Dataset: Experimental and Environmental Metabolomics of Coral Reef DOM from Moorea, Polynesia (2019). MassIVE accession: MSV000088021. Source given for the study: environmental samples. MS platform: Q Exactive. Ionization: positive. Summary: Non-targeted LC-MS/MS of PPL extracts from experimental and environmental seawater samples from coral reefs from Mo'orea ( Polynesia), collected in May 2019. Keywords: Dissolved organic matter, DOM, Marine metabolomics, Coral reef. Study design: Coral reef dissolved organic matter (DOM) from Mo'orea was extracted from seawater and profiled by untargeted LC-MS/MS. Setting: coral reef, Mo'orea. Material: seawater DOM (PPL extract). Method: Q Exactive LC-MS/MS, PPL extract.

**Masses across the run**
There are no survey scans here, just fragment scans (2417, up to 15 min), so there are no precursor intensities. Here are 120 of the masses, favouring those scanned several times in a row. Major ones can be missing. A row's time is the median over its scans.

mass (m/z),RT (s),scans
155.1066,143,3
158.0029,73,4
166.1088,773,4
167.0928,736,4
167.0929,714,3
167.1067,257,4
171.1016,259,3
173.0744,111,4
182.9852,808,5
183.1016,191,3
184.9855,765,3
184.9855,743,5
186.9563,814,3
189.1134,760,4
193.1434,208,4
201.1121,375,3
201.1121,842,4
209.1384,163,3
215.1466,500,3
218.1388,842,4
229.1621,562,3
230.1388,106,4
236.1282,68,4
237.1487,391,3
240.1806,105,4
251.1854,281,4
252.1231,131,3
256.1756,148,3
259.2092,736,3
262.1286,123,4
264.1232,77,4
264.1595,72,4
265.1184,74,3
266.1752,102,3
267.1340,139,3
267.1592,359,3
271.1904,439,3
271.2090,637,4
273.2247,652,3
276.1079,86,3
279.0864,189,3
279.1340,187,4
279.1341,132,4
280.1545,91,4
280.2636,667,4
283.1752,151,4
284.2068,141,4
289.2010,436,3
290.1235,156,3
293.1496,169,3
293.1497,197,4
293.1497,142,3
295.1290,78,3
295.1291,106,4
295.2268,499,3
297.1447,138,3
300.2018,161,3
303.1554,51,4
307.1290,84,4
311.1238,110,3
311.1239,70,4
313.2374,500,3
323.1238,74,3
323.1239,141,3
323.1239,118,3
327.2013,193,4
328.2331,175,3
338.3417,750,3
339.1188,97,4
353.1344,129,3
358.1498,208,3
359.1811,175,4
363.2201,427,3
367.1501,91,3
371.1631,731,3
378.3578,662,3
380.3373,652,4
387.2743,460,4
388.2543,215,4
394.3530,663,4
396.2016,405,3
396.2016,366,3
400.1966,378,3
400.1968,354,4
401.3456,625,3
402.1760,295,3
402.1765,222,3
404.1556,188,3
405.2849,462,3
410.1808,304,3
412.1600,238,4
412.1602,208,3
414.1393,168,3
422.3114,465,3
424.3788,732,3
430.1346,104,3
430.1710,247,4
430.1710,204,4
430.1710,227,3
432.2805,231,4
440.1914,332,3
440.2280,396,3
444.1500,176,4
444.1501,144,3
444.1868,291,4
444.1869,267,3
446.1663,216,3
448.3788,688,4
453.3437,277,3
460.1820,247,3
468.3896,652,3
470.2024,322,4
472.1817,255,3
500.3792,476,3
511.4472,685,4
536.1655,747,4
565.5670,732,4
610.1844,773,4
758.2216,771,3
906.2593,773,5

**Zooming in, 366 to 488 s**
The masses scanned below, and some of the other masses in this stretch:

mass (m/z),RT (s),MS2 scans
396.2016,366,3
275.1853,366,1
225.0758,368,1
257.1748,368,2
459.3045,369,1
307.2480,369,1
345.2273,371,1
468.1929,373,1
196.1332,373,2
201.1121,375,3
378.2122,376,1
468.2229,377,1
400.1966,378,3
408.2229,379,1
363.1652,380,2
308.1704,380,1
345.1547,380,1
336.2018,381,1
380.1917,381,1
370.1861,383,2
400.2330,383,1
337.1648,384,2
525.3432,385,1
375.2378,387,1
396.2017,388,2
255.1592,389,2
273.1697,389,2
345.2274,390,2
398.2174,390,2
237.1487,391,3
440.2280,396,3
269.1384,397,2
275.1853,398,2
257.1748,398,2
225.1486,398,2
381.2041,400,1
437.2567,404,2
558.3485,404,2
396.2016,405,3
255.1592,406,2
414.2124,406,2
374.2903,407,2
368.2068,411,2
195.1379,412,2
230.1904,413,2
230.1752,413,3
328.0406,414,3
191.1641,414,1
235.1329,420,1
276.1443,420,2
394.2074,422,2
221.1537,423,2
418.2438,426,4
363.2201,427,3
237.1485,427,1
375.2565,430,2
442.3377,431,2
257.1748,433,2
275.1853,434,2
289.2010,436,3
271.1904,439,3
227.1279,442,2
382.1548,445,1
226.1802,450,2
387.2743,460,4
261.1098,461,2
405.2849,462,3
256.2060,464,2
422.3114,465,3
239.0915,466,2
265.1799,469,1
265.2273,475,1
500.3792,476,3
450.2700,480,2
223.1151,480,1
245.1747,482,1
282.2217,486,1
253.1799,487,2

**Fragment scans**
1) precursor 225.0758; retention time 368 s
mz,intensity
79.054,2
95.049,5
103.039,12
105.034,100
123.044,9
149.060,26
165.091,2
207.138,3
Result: Ion C11H13O5+, likely [M+H]+ of C11H12O5; structure open. (p = 0.95). Likely class: Benzene and substituted derivatives.
Fragment ions: 149.060 C9H9O2+ loss of C2H4O3; 123.044 C7H7O2+; 105.034 C7H5O+; 103.039 C4H7O3+; 95.049 C6H7O+

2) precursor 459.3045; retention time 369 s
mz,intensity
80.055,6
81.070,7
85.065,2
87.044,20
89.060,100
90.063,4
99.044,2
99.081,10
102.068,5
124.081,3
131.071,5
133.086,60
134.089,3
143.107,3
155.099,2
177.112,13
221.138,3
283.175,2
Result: Fragments with one fitting formula: 133.086 C6H13O3+, 99.081 C6H11O+, 89.060 C4H9O2+, 87.044 C4H7O2+, 81.070 C6H9+.

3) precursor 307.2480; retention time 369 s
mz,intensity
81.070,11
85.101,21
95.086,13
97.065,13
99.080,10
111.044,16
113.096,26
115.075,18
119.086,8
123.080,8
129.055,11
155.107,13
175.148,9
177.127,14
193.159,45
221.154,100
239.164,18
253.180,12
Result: Best ion formula, uncertain: C16H35O5+. A better scan would help confirm this. (p = 0.78).
Fragment ions: 193.159 C13H21O+; 175.148 C13H19+; 155.107 C9H15O2+; 129.055 C6H9O3+; 123.080 C8H11O+; 119.086 C9H11+; 115.075 C6H11O2+; 113.096 C7H13O+; 111.044 C6H7O2+; 99.080 C6H11O+; 97.065 C6H9O+; 95.086 C7H11+; 85.101 C6H13+; 81.070 C6H9+

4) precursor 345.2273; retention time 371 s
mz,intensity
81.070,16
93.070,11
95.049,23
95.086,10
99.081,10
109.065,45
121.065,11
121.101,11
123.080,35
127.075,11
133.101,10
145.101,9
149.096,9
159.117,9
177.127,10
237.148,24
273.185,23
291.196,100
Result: [M+H]+ of C18H32O6; a weak lead is delta14-9-PhytoF, CCC(O)C=CC(O)C1CC(O)C(CCCCCCCC(=O)O)O1 or something close to it. (p = 0.50).
Fragment ions: 291.196 C18H27O3+ loss of 3 H2O; 273.185 C18H25O2+; 177.127 C12H17O+; 159.117 C12H15+; 149.096 C10H13O+; 145.101 C11H13+; 133.101 C10H13+; 127.075 C7H11O2+; 123.080 C8H11O+; 121.101 C9H13+; 121.065 C8H9O+; 109.065 C7H9O+; 99.081 C6H11O+; 95.086 C7H11+; 95.049 C6H7O+; 93.070 C7H9+; 81.070 C6H9+
Structure candidates for C18H32O6 [M+H]+, most likely first: delta14-9-PhytoF, CCC(O)C=CC(O)C1CC(O)C(CCCCCCCC(=O)O)O1 (8%); FA 18:2+4O, CCC(O)C1CC(O)C(C=CC(O)CCCCCCCC(=O)O)O1 (5%); delta14-10-PhytoF, CCC(O)C=CC1OC(C(O)CCCCCCCC(=O)O)CC1O (4%); other (83%)

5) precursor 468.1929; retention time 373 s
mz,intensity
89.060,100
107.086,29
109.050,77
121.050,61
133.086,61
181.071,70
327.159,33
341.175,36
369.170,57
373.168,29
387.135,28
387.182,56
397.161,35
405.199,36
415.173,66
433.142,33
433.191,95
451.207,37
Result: Fragments with one fitting formula: 133.086 C6H13O3+, 121.050 C4H9O4+, 109.050 C3H9O4+, 107.086 C8H11+, 89.060 C4H9O2+.

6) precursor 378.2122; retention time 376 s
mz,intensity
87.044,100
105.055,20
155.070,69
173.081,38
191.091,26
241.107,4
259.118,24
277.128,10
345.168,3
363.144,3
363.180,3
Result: Best ion formula, uncertain: C17H32NO8+. (p = 0.68).
Fragment ions: 277.128 C12H21O7+; 259.118 C12H19O6+; 191.091 C8H15O5+; 173.081 C8H13O4+; 155.070 C8H11O3+; 105.055 C4H9O3+; 87.044 C4H7O2+

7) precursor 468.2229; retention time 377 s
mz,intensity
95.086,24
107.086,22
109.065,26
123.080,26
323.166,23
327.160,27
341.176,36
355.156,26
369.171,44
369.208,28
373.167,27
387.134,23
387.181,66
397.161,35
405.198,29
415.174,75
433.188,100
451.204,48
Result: Ion C23H34NO9+, likely [M+NH4]+ of C23H30O9; structure open. (p = 0.91).
Fragment ions: 415.174 C23H27O7+ loss of 2 H2O + NH3; 387.181 C22H27O6+; 369.171 C22H25O5+; 327.160 C20H23O4+; 123.080 C8H11O+; 109.065 C7H9O+; 107.086 C8H11+; 95.086 C7H11+

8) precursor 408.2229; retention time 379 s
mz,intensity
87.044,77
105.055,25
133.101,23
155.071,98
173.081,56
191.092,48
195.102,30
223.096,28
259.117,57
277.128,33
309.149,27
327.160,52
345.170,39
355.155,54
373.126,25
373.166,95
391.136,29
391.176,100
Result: Fragments with one fitting formula: 173.081 C8H13O4+, 155.071 C8H11O3+, 133.101 C10H13+, 105.055 C4H9O3+, 87.044 C4H7O2+.

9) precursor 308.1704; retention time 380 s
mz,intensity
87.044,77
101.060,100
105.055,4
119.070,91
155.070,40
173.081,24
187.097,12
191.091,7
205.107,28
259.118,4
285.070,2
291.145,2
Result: Tentatively COC(=O)CC(C)OC(=O)CC(C)OC(=O)CC(C)O (C13H22O7, [M+NH4]+). (p = 0.51). Likely class: Carboxylic acids and derivatives.
Fragment ions: 205.107 C9H17O5+; 191.091 C8H15O5+; 187.097 C9H15O4+; 173.081 C8H13O4+; 155.070 C8H11O3+; 119.070 C5H11O3+; 105.055 C4H9O3+; 101.060 C5H9O2+; 87.044 C4H7O2+
Structure candidates for C13H22O7 [M+NH4]+, most likely first: COC(=O)CC(C)OC(=O)CC(C)OC(=O)CC(C)O (51%); other (49%)

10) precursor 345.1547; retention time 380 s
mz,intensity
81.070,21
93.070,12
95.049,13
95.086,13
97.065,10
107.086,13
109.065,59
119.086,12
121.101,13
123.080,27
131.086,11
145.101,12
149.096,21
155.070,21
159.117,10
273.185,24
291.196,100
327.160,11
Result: Ion C16H25O8+, likely [M+H]+ of C16H24O8; structure open. A better scan would help confirm this. (p = 0.77).
Fragment ions: 159.117 C12H15+; 155.070 C8H11O3+; 149.096 C10H13O+; 145.101 C11H13+; 131.086 C10H11+; 123.080 C8H11O+; 121.101 C9H13+; 119.086 C9H11+; 109.065 C7H9O+; 107.086 C8H11+; 97.065 C6H9O+; 95.086 C7H11+; 95.049 C6H7O+; 93.070 C7H9+; 81.070 C6H9+

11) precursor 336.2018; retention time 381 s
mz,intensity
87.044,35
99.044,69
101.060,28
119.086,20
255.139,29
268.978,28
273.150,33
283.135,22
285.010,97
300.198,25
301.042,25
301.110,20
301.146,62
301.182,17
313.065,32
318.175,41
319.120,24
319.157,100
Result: Best ion formula, uncertain: C15H30NO7+. A better scan would help confirm this. Some main peaks are unassigned, so the spectrum may be mixed.

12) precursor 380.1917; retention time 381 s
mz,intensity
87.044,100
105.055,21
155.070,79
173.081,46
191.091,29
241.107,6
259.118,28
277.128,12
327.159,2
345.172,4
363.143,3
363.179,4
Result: Likely CC(O)CC(=O)OC(C)CC(=O)OC(C)CC(=O)OC(C)CC(=O)O (C16H26O9, [M+NH4]+). (p = 0.71). Likely class: Carboxylic acids and derivatives.
Fragment ions: 277.128 C12H21O7+; 259.118 C12H19O6+; 191.091 C8H15O5+; 173.081 C8H13O4+; 155.070 C8H11O3+; 105.055 C4H9O3+; 87.044 C4H7O2+
Structure candidates for C16H26O9 [M+NH4]+, most likely first: CC(O)CC(=O)OC(C)CC(=O)OC(C)CC(=O)OC(C)CC(=O)O (71%); other (29%)

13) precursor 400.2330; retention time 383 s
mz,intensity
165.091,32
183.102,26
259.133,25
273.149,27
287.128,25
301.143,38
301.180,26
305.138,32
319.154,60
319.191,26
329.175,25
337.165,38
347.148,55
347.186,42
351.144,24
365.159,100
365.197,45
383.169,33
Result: Ion C20H34NO7+, likely [M+NH4]+ of C20H30O7; structure open. (p = 0.75).
Fragment ions: 365.197 C20H29O6+ loss of H2O + NH3; 347.186 C20H27O5+ loss of 2 H2O + NH3; 337.165 C18H25O6+; 329.175 C20H25O4+; 319.191 C19H27O4+; 319.154 C18H23O5+; 305.138 C17H21O5+; 301.180 C19H25O3+; 301.143 C18H21O4+; 287.128 C17H19O4+; 273.149 C17H21O3+; 183.102 C10H15O3+; 165.091 C10H13O2+

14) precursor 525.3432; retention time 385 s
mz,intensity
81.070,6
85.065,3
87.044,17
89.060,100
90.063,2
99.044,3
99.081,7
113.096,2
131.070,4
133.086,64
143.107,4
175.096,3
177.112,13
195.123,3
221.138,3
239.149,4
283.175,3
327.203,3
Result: Fragments with one fitting formula: 133.086 C6H13O3+, 99.081 C6H11O+, 89.060 C4H9O2+, 87.044 C4H7O2+, 81.070 C6H9+. Ranked ion formulas (unconfirmed): C29H49O8+ 0.47.

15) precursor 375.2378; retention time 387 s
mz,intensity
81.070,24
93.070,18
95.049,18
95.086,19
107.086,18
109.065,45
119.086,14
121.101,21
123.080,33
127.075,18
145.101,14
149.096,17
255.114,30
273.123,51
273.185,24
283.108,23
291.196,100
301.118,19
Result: Ion C19H35O7+, likely [M+H]+ of C19H34O7; structure open. (p = 0.88).
Fragment ions: 291.196 C18H27O3+; 273.185 C18H25O2+; 149.096 C10H13O+; 145.101 C11H13+; 127.075 C7H11O2+; 123.080 C8H11O+; 121.101 C9H13+; 119.086 C9H11+; 109.065 C7H9O+; 107.086 C8H11+; 95.086 C7H11+; 95.049 C6H7O+; 93.070 C7H9+; 81.070 C6H9+

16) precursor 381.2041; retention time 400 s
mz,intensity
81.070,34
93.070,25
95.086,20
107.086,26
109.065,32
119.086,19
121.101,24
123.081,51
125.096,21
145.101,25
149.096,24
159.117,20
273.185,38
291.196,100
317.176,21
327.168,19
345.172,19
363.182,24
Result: Composition C22H30NaO4+; not identified further. Another ion of the same compound would help confirm this. (p = 0.92).
Fragment ions: 291.196 C18H27O3+ loss of C4H3NaO; 273.185 C18H25O2+; 159.117 C12H15+; 149.096 C10H13O+; 145.101 C11H13+; 125.096 C8H13O+; 123.081 C8H11O+; 121.101 C9H13+; 119.086 C9H11+; 109.065 C7H9O+; 107.086 C8H11+; 95.086 C7H11+; 93.070 C7H9+; 81.070 C6H9+

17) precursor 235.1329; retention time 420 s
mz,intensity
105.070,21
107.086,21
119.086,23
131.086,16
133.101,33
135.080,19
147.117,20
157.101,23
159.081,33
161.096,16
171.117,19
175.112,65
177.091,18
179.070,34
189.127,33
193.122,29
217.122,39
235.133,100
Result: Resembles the [M+H]+ spectrum of Terrecyclic Acid (C=C1C(=O)CC2C3CCC(C(=O)O)C12CC3(C)C, m/z 249.1485); the precursor differs by -CH2. (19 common, 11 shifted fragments) That gives C14H18O3 ([M+H]+). The link is tentative.
Fragment ions: 235.133 C14H19O3+ precursor; 217.122 C14H17O2+ loss of H2O; 193.122 C12H17O2+ loss of C2H2O; 189.127 C13H17O+ loss of CH2O2; 179.070 C10H11O3+ loss of C4H8; 177.091 C11H13O2+ loss of C3H6O; 175.112 C12H15O+ loss of C2H4O2; 171.117 C13H15+ loss of CH2O2 + H2O; 161.096 C11H13O+ loss of C3H6O2; 159.081 C11H11O+ loss of C3H8O2; 157.101 C12H13+ loss of C2H6O3; 147.117 C11H15+ loss of C3H4O3; 133.101 C10H13+; 131.086 C10H11+; 119.086 C9H11+; 107.086 C8H11+; 105.070 C8H9+

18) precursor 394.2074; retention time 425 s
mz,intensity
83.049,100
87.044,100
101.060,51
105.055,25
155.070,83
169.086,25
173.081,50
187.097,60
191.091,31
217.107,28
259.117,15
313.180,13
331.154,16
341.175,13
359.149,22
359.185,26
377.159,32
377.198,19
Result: Ion C17H32NO9+, likely [M+NH4]+ of C17H28O9; structure open. (p = 0.97).
Fragment ions: 259.117 C12H19O6+; 217.107 C10H17O5+; 191.091 C8H15O5+; 187.097 C9H15O4+; 173.081 C8H13O4+; 169.086 C9H13O3+; 155.070 C8H11O3+; 105.055 C4H9O3+; 101.060 C5H9O2+; 87.044 C4H7O2+; 83.049 C5H7O+

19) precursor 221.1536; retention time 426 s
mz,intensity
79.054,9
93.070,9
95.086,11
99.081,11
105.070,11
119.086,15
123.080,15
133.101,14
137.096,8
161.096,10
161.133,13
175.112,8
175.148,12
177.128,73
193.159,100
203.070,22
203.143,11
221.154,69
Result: Composition C14H21O2+; not identified further. (p = 1.00).
Fragment ions: 221.154 C14H21O2+ precursor; 203.143 C14H19O+ loss of H2O; 193.159 C13H21O+ loss of CO; 177.128 C12H17O+ loss of C2H4O; 175.148 C13H19+ loss of CH2O2; 175.112 C12H15O+ loss of C2H6O; 161.133 C12H17+ loss of C2H4O2; 161.096 C11H13O+ loss of C3H8O; 137.096 C9H13O+ loss of C5H8O; 133.101 C10H13+ loss of C4H8O2; 123.080 C8H11O+ loss of C6H10O; 119.086 C9H11+; 105.070 C8H9+; 99.081 C6H11O+; 95.086 C7H11+; 93.070 C7H9+; 79.054 C6H7+

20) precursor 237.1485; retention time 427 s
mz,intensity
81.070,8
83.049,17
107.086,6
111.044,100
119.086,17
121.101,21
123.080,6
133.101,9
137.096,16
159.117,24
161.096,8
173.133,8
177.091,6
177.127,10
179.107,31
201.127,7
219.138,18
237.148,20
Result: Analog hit: 7-methylidene-10-oxo-4-propan-2-ylundec-5-enoic acid | C=C(C=CC(CCC(=O)O)C(C)C)CCC(C)=O | [M+H]+ | delta -16.0313 | -CH4. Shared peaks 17, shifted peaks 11. Likely C14H20O3, observed as [M+H]+. The link is tentative.
Fragment ions: 237.148 C14H21O3+ precursor; 219.138 C14H19O2+ loss of H2O; 201.127 C14H17O+ loss of 2 H2O; 179.107 C11H15O2+ loss of C3H6O; 177.127 C12H17O+ loss of C2H4O2; 173.133 C13H17+ loss of CH2O2 + H2O; 161.096 C11H13O+ loss of C3H8O2; 159.117 C12H15+ loss of C2H6O3; 137.096 C9H13O+; 133.101 C10H13+; 123.080 C8H11O+; 121.101 C9H13+; 119.086 C9H11+; 111.044 C6H7O2+; 107.086 C8H11+; 81.070 C6H9+

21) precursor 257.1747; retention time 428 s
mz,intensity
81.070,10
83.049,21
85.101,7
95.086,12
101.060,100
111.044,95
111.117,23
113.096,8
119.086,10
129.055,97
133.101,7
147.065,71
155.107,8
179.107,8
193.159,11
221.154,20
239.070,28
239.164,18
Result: Composition C14H25O4+; not identified further. (p = 1.00).
Fragment ions: 239.164 C14H23O3+ loss of H2O; 221.154 C14H21O2+ loss of 2 H2O; 193.159 C13H21O+ loss of CH2O2 + H2O; 179.107 C11H15O2+; 155.107 C9H15O2+; 147.065 C6H11O4+; 133.101 C10H13+; 129.055 C6H9O3+; 119.086 C9H11+; 113.096 C7H13O+; 111.117 C8H15+; 111.044 C6H7O2+; 101.060 C5H9O2+; 95.086 C7H11+; 85.101 C6H13+; 83.049 C5H7O+; 81.070 C6H9+

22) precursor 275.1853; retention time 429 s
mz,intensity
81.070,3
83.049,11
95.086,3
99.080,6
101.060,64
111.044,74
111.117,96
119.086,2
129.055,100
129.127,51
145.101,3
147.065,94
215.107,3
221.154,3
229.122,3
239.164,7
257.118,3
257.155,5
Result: Ion C14H27O5+, likely [M+H]+ of C14H26O5; structure open. (p = 0.99).
Fragment ions: 239.164 C14H23O3+ loss of 2 H2O; 147.065 C6H11O4+; 129.127 C8H17O+; 129.055 C6H9O3+; 111.117 C8H15+; 111.044 C6H7O2+; 101.060 C5H9O2+; 99.080 C6H11O+; 83.049 C5H7O+

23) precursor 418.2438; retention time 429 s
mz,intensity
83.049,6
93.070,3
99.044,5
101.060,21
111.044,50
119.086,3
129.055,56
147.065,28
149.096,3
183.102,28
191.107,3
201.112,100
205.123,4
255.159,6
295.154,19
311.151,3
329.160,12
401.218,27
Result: Composition C20H36NO8+; not identified further. (p = 1.00).
Fragment ions: 401.218 C20H33O8+ loss of NH3; 329.160 C16H25O7+ loss of C4H11NO; 255.159 C14H23O4+; 201.112 C10H17O4+; 183.102 C10H15O3+; 147.065 C6H11O4+; 129.055 C6H9O3+; 111.044 C6H7O2+; 101.060 C5H9O2+; 99.044 C5H7O2+; 83.049 C5H7O+

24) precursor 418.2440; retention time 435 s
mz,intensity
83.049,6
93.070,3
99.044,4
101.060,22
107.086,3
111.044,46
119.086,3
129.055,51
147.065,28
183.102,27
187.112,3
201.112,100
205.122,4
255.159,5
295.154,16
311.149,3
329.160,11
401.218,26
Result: Composition C20H36NO8+; not identified further. (p = 1.00).
Fragment ions: 401.218 C20H33O8+ loss of NH3; 329.160 C16H25O7+ loss of C4H11NO; 255.159 C14H23O4+; 201.112 C10H17O4+; 183.102 C10H15O3+; 147.065 C6H11O4+; 129.055 C6H9O3+; 111.044 C6H7O2+; 101.060 C5H9O2+; 83.049 C5H7O+

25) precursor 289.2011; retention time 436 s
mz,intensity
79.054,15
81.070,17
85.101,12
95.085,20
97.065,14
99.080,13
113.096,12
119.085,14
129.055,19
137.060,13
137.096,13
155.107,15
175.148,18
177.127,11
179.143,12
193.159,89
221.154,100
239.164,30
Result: Ion C15H29O5+, likely [M+H]+ of C15H28O5; structure open. (p = 1.00).
Fragment ions: 239.164 C14H23O3+; 221.154 C14H21O2+; 193.159 C13H21O+; 179.143 C12H19O+; 177.127 C12H17O+; 175.148 C13H19+; 155.107 C9H15O2+; 137.096 C9H13O+; 137.060 C8H9O2+; 129.055 C6H9O3+; 119.085 C9H11+; 113.096 C7H13O+; 99.080 C6H11O+; 97.065 C6H9O+; 95.085 C7H11+; 85.101 C6H13+; 81.070 C6H9+; 79.054 C6H7+

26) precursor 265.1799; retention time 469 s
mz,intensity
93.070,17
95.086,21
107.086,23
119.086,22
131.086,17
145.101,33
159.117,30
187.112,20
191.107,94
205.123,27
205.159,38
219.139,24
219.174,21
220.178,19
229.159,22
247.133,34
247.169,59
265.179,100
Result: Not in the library, but it fragments like 1,7,7-Trimethyl-1,2,3,3a,5a,6,7,8-Octahydrocyclopenta[c]pentalene-4-Carboxylic Acid (CC1CCC2C(C(=O)O)=CC3CC(C)(C)CC132) offset by +30.0106 = +CH2O. 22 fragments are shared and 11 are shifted. That gives C16H24O3 ([M+H]+). The scaffold is a hypothesis.
Fragment ions: 265.179 C16H25O3+ precursor; 247.169 C16H23O2+ loss of H2O; 229.159 C16H21O+ loss of 2 H2O; 219.174 C15H23O+ loss of CH2O2; 219.139 C14H19O2+ loss of C2H6O; 205.159 C14H21O+ loss of C2H4O2; 205.123 C13H17O2+ loss of C3H8O; 191.107 C12H15O2+ loss of C4H10O; 187.112 C13H15O+; 159.117 C12H15+; 145.101 C11H13+; 131.086 C10H11+; 119.086 C9H11+; 107.086 C8H11+; 95.086 C7H11+; 93.070 C7H9+

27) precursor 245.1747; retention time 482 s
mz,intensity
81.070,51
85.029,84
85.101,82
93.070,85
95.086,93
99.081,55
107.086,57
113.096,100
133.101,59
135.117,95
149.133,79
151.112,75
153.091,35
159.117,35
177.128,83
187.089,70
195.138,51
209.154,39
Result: Ion C13H25O4+, likely [M+H]+ of C13H24O4; structure open. (p = 0.94).
Fragment ions: 209.154 C13H21O2+ loss of 2 H2O; 195.138 C12H19O2+; 177.128 C12H17O+; 159.117 C12H15+; 151.112 C10H15O+; 149.133 C11H17+; 135.117 C10H15+; 133.101 C10H13+; 113.096 C7H13O+; 107.086 C8H11+; 99.081 C6H11O+; 95.086 C7H11+; 93.070 C7H9+; 85.101 C6H13+; 85.029 C4H5O2+; 81.070 C6H9+

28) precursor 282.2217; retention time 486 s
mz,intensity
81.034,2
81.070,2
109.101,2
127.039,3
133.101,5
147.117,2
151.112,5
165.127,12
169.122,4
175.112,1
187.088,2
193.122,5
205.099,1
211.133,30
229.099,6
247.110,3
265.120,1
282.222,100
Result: Fragments with one fitting formula: 147.117 C11H15+, 133.101 C10H13+, 109.101 C8H13+, 81.070 C6H9+, 81.034 C5H5O+.

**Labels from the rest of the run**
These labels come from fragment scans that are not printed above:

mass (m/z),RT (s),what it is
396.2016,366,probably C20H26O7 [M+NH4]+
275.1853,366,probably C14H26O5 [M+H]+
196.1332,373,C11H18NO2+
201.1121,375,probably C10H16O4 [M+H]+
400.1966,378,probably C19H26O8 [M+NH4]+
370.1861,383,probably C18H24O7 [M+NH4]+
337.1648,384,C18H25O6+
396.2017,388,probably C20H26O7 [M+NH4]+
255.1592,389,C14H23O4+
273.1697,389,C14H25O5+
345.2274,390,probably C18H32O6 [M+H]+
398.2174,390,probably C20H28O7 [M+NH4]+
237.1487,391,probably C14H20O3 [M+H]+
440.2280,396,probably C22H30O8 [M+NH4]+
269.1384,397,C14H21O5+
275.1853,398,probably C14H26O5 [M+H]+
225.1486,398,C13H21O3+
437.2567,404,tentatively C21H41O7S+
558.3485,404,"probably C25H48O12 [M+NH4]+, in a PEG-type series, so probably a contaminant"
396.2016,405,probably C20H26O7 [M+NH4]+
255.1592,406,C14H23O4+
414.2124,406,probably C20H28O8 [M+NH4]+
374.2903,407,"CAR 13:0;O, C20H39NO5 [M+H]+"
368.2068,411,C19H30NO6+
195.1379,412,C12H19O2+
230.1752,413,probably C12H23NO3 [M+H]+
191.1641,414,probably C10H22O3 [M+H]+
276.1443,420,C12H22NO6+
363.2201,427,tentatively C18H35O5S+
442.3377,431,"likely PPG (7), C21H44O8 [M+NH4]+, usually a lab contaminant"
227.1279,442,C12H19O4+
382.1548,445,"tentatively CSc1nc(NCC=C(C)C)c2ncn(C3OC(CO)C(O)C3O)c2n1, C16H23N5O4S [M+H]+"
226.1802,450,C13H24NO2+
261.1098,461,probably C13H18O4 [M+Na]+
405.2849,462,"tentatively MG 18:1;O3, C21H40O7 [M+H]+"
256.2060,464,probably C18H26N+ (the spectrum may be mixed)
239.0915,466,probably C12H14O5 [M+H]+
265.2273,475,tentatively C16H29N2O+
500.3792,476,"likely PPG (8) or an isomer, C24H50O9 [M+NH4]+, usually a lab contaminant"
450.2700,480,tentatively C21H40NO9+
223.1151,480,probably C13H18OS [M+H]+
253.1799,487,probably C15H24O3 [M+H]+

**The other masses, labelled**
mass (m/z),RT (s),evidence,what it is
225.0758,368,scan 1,probably C11H12O5 [M+H]+
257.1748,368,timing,probably [M+H-H2O]+ of the molecule that gives 275.1853 (C14H26O5)
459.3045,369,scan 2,not assigned
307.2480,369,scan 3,tentatively C16H35O5+
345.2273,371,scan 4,"tentatively delta14-9-PhytoF or an isomer, C18H32O6 [M+H]+"
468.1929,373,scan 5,not assigned
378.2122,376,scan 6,tentatively C17H32NO8+
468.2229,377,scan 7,probably C23H30O9 [M+NH4]+
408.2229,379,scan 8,not assigned
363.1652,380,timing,probably [M+H]+ of the molecule that gives 380.1917 (C16H26O9)
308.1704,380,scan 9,"tentatively COC(=O)CC(C)OC(=O)CC(C)OC(=O)CC(C)O, C13H22O7 [M+NH4]+"
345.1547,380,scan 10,probably C16H24O8 [M+H]+
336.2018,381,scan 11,tentatively C15H30NO7+ (the spectrum may be mixed)
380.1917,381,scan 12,"likely CC(O)CC(=O)OC(C)CC(=O)OC(C)CC(=O)OC(C)CC(=O)O, C16H26O9 [M+NH4]+"
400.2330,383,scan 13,probably C20H30O7 [M+NH4]+
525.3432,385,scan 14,not assigned
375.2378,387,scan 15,probably C19H34O7 [M+H]+
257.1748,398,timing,probably [M+H-H2O]+ of the molecule that gives 275.1853 (C14H26O5)
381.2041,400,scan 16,probably C22H30NaO4+
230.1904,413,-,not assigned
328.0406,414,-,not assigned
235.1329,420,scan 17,probably C14H18O3 [M+H]+
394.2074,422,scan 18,probably C17H28O9 [M+NH4]+
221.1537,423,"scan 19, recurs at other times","C14H21O2+ (perhaps background, or a peak's tail)"
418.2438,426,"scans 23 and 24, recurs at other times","C20H36NO8+ (perhaps background, or a peak's tail)"
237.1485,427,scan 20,probably C14H20O3 [M+H]+
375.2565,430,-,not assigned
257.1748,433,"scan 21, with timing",probably [M+H-H2O]+ of the molecule that gives 275.1853 (C14H26O5)
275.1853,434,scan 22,probably C14H26O5 [M+H]+
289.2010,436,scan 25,probably C15H28O5 [M+H]+
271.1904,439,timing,probably [M+H-H2O]+ of the molecule that gives 289.2010 (C15H28O5)
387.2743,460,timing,probably [M+H-H2O]+ of the molecule that gives 405.2849 (tentatively MG 18:1;O3)
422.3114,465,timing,probably [M+NH4]+ of the molecule that gives 405.2849 (tentatively MG 18:1;O3)
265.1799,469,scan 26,probably C16H24O3 [M+H]+
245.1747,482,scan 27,probably C13H24O4 [M+H]+
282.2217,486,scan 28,not assigned

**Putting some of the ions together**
- At 366 s, 2 masses probably come from one molecule, C14H26O5: 275.1853 [M+H]+ and 257.1748 [M+H-H2O]+.
- At 381 s, 2 masses probably come from one molecule, likely CC(O)CC(=O)OC(C)CC(=O)OC(C)CC(=O)OC(C)CC(=O)O (C16H26O9): 380.1917 [M+NH4]+ and 363.1652 [M+H]+.
- At 398 s, 2 masses probably come from one molecule, C14H26O5: 275.1853 [M+H]+ and 257.1748 [M+H-H2O]+.
- At 434 s, 2 masses probably come from one molecule, C14H26O5: 275.1853 [M+H]+ and 257.1748 [M+H-H2O]+.
- At 436 s, 2 masses probably come from one molecule, C15H28O5: 289.2010 [M+H]+ and 271.1904 [M+H-H2O]+.
- At 462 s, 3 masses probably come from one molecule, tentatively MG 18:1;O3 (C21H40O7): 405.2849 [M+H]+, 422.3114 [M+NH4]+ and 387.2743 [M+H-H2O]+.